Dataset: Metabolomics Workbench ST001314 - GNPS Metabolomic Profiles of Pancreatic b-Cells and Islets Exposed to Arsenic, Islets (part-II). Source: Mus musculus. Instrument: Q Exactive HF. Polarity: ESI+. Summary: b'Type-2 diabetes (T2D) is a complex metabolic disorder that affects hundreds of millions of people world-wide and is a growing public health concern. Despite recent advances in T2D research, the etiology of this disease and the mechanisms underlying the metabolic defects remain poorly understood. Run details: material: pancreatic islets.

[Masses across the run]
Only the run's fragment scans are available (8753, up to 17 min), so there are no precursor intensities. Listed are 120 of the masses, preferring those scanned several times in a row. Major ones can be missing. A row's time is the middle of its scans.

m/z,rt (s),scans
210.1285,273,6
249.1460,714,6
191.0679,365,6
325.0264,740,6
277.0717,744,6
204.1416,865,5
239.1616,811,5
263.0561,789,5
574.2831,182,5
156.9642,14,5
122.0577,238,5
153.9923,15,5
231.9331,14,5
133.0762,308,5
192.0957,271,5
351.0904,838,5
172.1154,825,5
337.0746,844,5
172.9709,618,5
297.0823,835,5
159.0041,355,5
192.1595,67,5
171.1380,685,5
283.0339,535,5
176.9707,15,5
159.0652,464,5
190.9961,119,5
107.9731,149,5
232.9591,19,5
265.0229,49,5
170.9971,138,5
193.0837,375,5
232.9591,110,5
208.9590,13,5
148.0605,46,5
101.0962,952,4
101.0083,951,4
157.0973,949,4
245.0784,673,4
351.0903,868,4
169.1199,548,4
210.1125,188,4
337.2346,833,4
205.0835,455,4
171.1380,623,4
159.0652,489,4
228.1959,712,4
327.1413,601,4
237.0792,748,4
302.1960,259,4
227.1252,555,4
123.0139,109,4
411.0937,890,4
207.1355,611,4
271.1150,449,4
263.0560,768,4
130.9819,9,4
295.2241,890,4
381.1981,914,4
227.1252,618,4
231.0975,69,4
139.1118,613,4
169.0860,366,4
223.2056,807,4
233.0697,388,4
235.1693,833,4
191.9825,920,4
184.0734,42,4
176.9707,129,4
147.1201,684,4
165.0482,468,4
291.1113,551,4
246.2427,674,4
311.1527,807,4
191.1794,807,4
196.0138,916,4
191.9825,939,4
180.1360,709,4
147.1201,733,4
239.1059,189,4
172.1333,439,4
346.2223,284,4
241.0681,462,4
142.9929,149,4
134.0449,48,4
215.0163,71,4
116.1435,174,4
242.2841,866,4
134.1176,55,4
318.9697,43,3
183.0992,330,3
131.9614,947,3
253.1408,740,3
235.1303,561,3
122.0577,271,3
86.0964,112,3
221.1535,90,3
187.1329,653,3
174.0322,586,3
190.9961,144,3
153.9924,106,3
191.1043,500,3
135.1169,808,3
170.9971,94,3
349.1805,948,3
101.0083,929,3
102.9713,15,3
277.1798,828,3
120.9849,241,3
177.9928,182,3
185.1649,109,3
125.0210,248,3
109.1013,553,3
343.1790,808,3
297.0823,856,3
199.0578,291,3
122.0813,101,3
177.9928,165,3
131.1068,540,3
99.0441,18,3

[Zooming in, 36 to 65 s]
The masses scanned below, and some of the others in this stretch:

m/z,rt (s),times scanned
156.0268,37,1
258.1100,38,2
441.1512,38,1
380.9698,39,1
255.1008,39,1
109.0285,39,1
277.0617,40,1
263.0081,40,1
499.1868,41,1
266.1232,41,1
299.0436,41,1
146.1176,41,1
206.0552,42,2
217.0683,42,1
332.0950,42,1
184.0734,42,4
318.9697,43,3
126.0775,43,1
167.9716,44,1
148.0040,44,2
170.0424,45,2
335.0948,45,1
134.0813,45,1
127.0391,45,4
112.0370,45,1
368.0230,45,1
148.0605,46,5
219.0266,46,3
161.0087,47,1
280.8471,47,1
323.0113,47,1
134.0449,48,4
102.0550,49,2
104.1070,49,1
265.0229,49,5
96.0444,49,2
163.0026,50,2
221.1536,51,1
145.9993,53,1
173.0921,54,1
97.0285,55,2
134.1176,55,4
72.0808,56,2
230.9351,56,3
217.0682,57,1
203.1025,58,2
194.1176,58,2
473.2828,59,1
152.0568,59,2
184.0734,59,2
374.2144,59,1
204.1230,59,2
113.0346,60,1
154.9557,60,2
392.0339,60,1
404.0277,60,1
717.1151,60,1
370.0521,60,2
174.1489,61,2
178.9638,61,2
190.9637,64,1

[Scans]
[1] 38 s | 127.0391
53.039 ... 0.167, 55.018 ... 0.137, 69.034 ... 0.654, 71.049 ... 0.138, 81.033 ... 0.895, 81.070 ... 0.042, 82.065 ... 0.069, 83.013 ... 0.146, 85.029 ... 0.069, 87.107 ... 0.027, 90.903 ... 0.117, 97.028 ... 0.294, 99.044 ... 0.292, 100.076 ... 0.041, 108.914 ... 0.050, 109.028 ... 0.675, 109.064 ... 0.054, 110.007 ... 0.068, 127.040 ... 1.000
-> Level 3: related to the [M+H-H2O]+ ion of Monomethyl glutaric acid, COC(=O)CCCC(=O)O, with -H2 (-2.0157 Da). That gives C6H7O3+. The scaffold is a hypothesis.
Assigned peaks: m/z 53.039 C4H5+; m/z 55.018 C3H3O+; m/z 69.034 C4H5O+; m/z 71.049 C4H7O+; m/z 81.033 C5H5O+; m/z 83.013 C4H3O2+; m/z 85.029 C4H5O2+; m/z 97.028 C5H5O2+; m/z 99.044 C5H7O2+; m/z 109.028 C6H5O2+; m/z 127.040 C6H7O3+ (precursor)

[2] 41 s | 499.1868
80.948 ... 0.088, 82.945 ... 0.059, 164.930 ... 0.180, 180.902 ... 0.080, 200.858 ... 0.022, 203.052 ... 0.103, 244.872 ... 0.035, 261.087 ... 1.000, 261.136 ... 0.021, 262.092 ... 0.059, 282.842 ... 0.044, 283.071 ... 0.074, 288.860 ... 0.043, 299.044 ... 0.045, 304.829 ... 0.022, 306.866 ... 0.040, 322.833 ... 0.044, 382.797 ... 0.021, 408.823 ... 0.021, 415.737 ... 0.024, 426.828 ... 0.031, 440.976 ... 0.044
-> Tentatively 4-(2-Hydroxyethyl)-1-piperazineethanesulfonic acid, O=S(=O)(O)CCN1CCN(CCO)CC1 (C8H18N2O4S, [2M+Na]+). Another ion of the same compound would help confirm this.
Assigned peaks: m/z 283.071 C7H15N4O6S+

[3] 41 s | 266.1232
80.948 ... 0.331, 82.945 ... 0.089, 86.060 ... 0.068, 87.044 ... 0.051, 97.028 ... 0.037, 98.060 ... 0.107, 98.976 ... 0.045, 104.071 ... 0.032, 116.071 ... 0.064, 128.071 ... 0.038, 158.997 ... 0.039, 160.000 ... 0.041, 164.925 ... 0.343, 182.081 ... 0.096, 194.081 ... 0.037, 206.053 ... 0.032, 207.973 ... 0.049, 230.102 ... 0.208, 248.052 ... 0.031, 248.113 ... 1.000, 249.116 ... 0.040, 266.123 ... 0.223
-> Ion C10H20NO7+, likely [M+H]+ of C10H19NO7; structure open.
Assigned peaks: m/z 86.060 C4H8NO+; m/z 87.044 C4H7O2+; m/z 98.060 C5H8NO+; m/z 116.071 C5H10NO2+; m/z 182.081 C9H12NO3+; m/z 230.102 C10H16NO5+; m/z 248.113 C10H18NO6+; m/z 266.123 C10H20NO7+ (precursor)

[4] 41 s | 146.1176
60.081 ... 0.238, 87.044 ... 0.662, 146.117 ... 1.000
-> The ion is C7H16NO2+.
Assigned peaks: m/z 60.081 C3H10N+; m/z 87.044 C4H7O2+; m/z 146.117 C7H16NO2+ (precursor)

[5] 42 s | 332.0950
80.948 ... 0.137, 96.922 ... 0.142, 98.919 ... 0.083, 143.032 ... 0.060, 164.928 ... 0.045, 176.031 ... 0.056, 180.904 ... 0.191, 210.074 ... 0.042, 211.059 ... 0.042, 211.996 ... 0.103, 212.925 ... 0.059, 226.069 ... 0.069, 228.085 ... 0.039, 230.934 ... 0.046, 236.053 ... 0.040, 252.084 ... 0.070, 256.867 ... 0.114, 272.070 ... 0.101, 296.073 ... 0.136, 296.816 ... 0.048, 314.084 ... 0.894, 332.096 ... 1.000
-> Ion C11H19NNaO9+, likely [M+Na]+ of C11H19NO9; structure open.

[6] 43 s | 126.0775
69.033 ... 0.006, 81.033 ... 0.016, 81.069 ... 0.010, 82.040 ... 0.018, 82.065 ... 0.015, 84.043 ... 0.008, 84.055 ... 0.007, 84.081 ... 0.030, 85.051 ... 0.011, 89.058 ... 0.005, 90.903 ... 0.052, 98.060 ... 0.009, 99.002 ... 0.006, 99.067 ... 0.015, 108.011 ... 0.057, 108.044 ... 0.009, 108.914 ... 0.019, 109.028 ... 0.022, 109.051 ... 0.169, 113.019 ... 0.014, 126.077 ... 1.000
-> Ion C4H8N5+, likely [M+H]+ of C4H7N5; structure open. Likely class: Diazines.
Ranked candidates for C4H7N5 [M+H]+: 44% pyrimidine-4,5,6-triamine, Nc1ncnc(N)c1N; 7% 2-imino-5H-pyrimidine-4,6-diamine, N=C1N=C(N)CC(N)=N1; 4% pyrazine-2,3,5-triamine, Nc1cnc(N)c(N)n1; 4% 2-(1H-imidazol-5-yl)guanidine, NC(N)=Nc1cnc[nH]1; 41% other
Assigned peaks: m/z 82.040 C3H4N3+; m/z 84.055 C3H6N3+; m/z 109.051 C4H5N4+; m/z 126.077 C4H8N5+ (precursor)

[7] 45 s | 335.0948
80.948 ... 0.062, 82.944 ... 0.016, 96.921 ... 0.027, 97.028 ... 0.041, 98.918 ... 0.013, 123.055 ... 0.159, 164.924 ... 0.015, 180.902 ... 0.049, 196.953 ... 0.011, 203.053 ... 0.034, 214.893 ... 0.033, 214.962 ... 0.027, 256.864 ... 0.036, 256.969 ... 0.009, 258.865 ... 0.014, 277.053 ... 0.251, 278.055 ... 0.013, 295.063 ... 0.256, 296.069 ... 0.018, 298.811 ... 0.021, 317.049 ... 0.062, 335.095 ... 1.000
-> Mass differences fit C5H8O4 to 203.053.

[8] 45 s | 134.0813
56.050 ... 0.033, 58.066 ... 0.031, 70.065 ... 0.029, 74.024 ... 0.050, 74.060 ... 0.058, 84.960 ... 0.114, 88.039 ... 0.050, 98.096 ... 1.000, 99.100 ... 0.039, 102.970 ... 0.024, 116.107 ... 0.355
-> The ion is C5H12NO3+. Much of the strong signal is not assigned to this ion.

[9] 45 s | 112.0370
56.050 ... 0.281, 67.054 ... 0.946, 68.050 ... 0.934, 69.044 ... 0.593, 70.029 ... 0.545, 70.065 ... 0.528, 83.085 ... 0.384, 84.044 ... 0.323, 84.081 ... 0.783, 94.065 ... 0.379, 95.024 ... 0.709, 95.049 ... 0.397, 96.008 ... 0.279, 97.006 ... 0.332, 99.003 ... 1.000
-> Best ion formula, uncertain: C3H7NNaO2+. Another ion of the same compound would help confirm this.

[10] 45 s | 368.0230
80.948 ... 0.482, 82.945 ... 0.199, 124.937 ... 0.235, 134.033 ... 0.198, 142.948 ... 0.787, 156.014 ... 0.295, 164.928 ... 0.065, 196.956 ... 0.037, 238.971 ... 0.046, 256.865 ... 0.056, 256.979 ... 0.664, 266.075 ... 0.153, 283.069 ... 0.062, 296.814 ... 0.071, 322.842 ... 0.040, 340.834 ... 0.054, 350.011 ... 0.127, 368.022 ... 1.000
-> Reads as inorganic or metal-containing ion.

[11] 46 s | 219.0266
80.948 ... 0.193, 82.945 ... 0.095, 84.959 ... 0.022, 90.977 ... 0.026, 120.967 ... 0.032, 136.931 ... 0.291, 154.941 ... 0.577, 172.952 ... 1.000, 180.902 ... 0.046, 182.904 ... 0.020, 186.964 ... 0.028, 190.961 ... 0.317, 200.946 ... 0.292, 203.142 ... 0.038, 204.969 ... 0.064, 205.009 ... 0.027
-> Reads as inorganic or metal-containing ion.

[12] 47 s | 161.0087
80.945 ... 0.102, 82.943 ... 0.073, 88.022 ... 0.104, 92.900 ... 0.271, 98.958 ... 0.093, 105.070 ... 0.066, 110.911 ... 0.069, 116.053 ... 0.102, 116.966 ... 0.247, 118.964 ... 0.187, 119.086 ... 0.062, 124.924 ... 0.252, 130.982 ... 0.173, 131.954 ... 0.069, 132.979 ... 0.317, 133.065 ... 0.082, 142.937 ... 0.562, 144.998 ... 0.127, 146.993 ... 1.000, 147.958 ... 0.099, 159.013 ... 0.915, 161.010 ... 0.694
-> Not annotated.

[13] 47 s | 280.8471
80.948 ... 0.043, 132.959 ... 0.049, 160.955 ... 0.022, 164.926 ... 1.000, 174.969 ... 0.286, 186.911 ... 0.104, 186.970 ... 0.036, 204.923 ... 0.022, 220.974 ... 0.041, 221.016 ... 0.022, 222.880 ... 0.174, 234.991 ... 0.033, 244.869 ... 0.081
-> Reads as inorganic or metal-containing ion.

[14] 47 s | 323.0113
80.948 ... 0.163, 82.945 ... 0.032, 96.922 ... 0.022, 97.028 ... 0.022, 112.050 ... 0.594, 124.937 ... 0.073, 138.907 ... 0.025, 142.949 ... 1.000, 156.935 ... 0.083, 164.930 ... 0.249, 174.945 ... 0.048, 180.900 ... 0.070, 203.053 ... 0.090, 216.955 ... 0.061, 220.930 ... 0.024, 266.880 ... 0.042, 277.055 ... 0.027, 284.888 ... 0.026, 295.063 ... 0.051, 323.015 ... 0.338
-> Reads as inorganic or metal-containing ion.

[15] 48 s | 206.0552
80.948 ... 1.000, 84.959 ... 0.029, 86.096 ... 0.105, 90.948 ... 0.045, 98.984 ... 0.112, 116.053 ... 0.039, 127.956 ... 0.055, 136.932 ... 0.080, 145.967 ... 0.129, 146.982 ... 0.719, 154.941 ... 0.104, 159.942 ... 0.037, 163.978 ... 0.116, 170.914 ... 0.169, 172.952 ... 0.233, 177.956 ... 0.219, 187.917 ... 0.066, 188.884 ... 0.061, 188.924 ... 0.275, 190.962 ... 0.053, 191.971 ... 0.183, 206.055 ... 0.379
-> The ion is C5H14NNaO4P+. Much of the strong signal is not assigned to this ion.

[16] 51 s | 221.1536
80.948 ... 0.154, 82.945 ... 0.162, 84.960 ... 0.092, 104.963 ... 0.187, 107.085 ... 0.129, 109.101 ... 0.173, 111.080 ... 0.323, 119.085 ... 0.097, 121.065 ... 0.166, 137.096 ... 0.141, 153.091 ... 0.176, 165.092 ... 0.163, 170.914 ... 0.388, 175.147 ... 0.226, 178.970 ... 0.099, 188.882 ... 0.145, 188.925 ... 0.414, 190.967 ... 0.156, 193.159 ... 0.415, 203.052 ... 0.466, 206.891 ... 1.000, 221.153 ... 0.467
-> Ion C14H21O2+, likely [M+H]+ of C14H20O2; structure open. Much of the strong signal is not assigned to this ion.

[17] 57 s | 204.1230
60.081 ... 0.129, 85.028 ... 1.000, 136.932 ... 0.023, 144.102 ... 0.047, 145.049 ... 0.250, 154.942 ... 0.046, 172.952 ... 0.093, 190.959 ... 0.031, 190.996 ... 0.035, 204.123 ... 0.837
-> The ion is C9H18NO4+.
Ranked candidates: 36% Acetylcarnitine, CC(=O)OC(CC(=O)O)C[N+](C)(C)C as [M]+; 4% (3-acetyloxy-3-carboxypropyl)-trimethylazanium, CC(=O)OC(CC[N+](C)(C)C)C(=O)[O-] as [M]+; 60% other
Assigned peaks: m/z 60.081 C3H10N+; m/z 85.028 C4H5O2+; m/z 144.102 C7H14NO2+; m/z 145.049 C6H9O4+; m/z 204.123 C9H18NO4+ (precursor)

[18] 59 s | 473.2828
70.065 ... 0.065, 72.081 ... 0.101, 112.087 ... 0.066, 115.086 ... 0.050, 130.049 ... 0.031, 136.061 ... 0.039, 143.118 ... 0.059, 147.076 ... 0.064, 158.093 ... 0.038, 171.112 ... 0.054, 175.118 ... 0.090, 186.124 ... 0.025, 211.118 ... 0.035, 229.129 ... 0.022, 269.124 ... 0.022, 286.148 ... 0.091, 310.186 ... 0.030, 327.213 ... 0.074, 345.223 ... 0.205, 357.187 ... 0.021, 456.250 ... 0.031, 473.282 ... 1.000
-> Ion C19H37N8O6+, likely [M+H]+ of C19H36N8O6; structure open.
Ranked candidates for C19H36N8O6 [M+H]+: 11% CC(NC(=O)C(N)C(C)C)C(=O)NC(CCCNC(=N)N)C(=O)NC(CCC(N)=O)C(=O)O (in silico); 89% other
Assigned peaks: m/z 70.065 C4H8N+; m/z 72.081 C4H10N+; m/z 112.087 C5H10N3+; m/z 115.086 C5H11N2O+; m/z 130.049 C5H8NO3+; m/z 143.118 C7H15N2O+; m/z 147.076 C5H11N2O3+; m/z 158.093 C6H12N3O2+; m/z 171.112 C8H15N2O2+; m/z 175.118 C6H15N4O2+; m/z 186.124 C8H16N3O2+; m/z 229.129 C9H17N4O3+; m/z 269.124 C11H17N4O4+; m/z 310.186 C14H24N5O3+; m/z 327.213 C14H27N6O3+; m/z 345.223 C14H29N6O4+; m/z 357.187 C14H25N6O5+; m/z 473.282 C19H37N8O6+ (precursor)

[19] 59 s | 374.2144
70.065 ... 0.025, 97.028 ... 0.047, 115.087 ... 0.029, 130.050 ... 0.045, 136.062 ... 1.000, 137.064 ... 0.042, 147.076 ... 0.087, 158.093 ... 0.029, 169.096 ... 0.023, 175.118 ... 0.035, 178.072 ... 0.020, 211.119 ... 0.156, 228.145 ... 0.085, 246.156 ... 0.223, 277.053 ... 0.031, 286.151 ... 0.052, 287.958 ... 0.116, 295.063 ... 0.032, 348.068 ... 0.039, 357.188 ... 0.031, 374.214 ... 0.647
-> No confident match or formula.

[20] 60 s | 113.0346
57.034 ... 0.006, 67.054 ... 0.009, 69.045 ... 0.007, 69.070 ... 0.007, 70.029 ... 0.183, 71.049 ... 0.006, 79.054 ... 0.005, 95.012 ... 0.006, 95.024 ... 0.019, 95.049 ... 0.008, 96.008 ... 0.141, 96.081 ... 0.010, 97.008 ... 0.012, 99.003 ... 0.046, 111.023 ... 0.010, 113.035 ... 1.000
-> Neutral formula C4H4N2O2 ([M+H]+); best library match Uracil, SMILES O=c1cc[nH]c(=O)[nH]1. Stereochemistry is not determined.
Assigned peaks: m/z 70.029 C3H4NO+; m/z 95.024 C4H3N2O+; m/z 96.008 C4H2NO2+; m/z 113.035 C4H5N2O2+ (precursor)

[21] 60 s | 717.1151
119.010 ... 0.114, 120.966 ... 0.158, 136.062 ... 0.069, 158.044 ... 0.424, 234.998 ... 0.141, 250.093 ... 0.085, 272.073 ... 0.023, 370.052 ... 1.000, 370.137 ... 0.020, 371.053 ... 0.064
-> The ion is C20H28N10NaO14P2+.

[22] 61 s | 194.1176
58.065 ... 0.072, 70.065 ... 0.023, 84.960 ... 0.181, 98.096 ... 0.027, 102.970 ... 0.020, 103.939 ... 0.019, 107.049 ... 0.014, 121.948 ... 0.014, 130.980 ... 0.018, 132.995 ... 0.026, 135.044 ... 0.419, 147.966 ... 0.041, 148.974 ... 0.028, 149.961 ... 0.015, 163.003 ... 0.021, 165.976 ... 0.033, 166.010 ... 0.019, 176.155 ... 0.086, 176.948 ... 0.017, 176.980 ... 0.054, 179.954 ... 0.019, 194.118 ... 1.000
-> The ion is C11H16NO2+.
Ranked candidates for C11H16NO2 [M]+: 52% (4-carboxyphenyl)methyl-trimethylazanium, C[N+](C)(C)Cc1ccc(C(=O)O)cc1; 5% (3-carboxyphenyl)methyl-trimethylazanium, C[N+](C)(C)Cc1cccc(C(=O)O)c1; 43% other
Assigned peaks: m/z 58.065 C3H8N+; m/z 70.065 C4H8N+; m/z 98.096 C6H12N+; m/z 135.044 C8H7O2+; m/z 194.118 C11H16NO2+ (precursor)

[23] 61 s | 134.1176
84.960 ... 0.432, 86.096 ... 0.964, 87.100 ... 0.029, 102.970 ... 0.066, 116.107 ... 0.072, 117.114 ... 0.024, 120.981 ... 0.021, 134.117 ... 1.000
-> The ion is C6H16NO2+.
Assigned peaks: m/z 86.096 C5H12N+; m/z 116.107 C6H14NO+; m/z 134.117 C6H16NO2+ (precursor)

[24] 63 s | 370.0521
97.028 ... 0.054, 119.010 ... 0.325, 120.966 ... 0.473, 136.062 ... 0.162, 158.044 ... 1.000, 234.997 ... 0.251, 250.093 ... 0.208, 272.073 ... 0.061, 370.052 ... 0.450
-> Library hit: adenosine 5'-monophosphate; C10H14N5O7P; [M+Na]+; Nc1ncnc2c1ncn2C1OC(COP(=O)(O)O)C(O)C1O.
Assigned peaks: m/z 97.028 C5H5O2+; m/z 119.010 C5H4NaO2+; m/z 136.062 C5H6N5+ protonated adenine; m/z 234.997 C5H9NaO7P+; m/z 370.052 C10H14N5NaO7P+ (precursor)

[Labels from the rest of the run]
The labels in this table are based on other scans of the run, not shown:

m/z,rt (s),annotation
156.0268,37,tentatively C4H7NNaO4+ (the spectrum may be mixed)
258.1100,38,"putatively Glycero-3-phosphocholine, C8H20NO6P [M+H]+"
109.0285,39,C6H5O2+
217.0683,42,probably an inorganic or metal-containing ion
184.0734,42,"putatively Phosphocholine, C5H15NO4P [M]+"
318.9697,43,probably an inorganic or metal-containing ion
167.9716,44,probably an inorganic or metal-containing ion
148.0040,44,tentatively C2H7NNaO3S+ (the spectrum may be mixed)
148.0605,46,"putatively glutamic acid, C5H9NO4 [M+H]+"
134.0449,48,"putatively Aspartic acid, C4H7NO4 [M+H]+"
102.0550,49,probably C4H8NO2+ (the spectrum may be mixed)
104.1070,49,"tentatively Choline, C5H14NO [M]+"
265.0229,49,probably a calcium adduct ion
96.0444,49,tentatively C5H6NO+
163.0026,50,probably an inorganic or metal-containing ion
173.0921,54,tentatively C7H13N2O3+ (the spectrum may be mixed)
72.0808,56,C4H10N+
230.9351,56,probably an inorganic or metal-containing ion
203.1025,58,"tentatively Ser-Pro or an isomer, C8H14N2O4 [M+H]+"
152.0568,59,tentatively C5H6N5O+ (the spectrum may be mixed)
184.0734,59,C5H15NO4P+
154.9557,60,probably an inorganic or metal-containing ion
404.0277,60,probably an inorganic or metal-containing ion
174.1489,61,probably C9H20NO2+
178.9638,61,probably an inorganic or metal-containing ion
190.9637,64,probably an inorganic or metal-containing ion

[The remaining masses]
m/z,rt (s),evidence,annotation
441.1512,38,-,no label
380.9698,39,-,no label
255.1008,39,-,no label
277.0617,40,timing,"probably [M+K]+ of the molecule that gives 499.1868 (C8H18N2O4S), usually a lab contaminant"
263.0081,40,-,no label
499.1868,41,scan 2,"tentatively 4-(2-Hydroxyethyl)-1-piperazineethanesulfonic acid, C8H18N2O4S [2M+Na]+, usually a lab contaminant"
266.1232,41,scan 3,probably C10H19NO7 [M+H]+
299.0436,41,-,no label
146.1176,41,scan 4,C7H16NO2+
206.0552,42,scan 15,probably C5H14NNaO4P+ (the spectrum may be mixed)
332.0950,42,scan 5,probably C11H19NO9 [M+Na]+
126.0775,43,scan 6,probably C4H7N5 [M+H]+
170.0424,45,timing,probably [M+Na]+ of the molecule that gives 148.0605 (putatively glutamic acid)
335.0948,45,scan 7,no label
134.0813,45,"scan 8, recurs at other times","probably C5H12NO3+ (the spectrum may be mixed) (perhaps background, or a peak's tail)"
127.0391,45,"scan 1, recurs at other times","C6H7O3+ (perhaps background, or a peak's tail)"
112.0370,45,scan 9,tentatively C3H7NNaO2+
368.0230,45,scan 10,probably an inorganic or metal-containing ion
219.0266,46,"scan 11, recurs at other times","probably an inorganic or metal-containing ion (perhaps background, or a peak's tail)"
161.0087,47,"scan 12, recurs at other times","no label (perhaps background, or a peak's tail)"
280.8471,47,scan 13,probably an inorganic or metal-containing ion
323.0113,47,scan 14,probably an inorganic or metal-containing ion
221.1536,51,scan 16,probably C14H20O2 [M+H]+ (the spectrum may be mixed)
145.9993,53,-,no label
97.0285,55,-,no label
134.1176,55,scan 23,C6H16NO2+
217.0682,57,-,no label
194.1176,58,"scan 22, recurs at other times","C11H16NO2+ (perhaps background, or a peak's tail)"
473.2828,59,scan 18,probably C19H36N8O6 [M+H]+
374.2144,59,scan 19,no label
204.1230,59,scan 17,C9H18NO4+
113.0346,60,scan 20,"putatively Uracil, C4H4N2O2 [M+H]+"
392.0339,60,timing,probably [M+2Na-H]+ of the molecule that gives 370.0521 (putatively adenosine 5'-monophosphate)
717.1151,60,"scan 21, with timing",probably [2M+Na]+ of the molecule that gives 370.0521 (putatively adenosine 5'-monophosphate)
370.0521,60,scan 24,"putatively adenosine 5'-monophosphate, C10H14N5O7P [M+Na]+"

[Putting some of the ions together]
- At 41 s, 2 masses probably come from one molecule, tentatively 4-(2-Hydroxyethyl)-1-piperazineethanesulfonic acid (C8H18N2O4S), usually a lab contaminant: 499.1868 [2M+Na]+ and 277.0617 [M+K]+.
- At 46 s, 2 masses probably come from one molecule, putatively glutamic acid (C5H9NO4): 148.0605 [M+H]+ and 170.0424 [M+Na]+.
- At 60 s, 3 masses probably come from one molecule, putatively adenosine 5'-monophosphate (C10H14N5O7P): 370.0521 [M+Na]+, 392.0339 [M+2Na-H]+ and 717.1151 [2M+Na]+.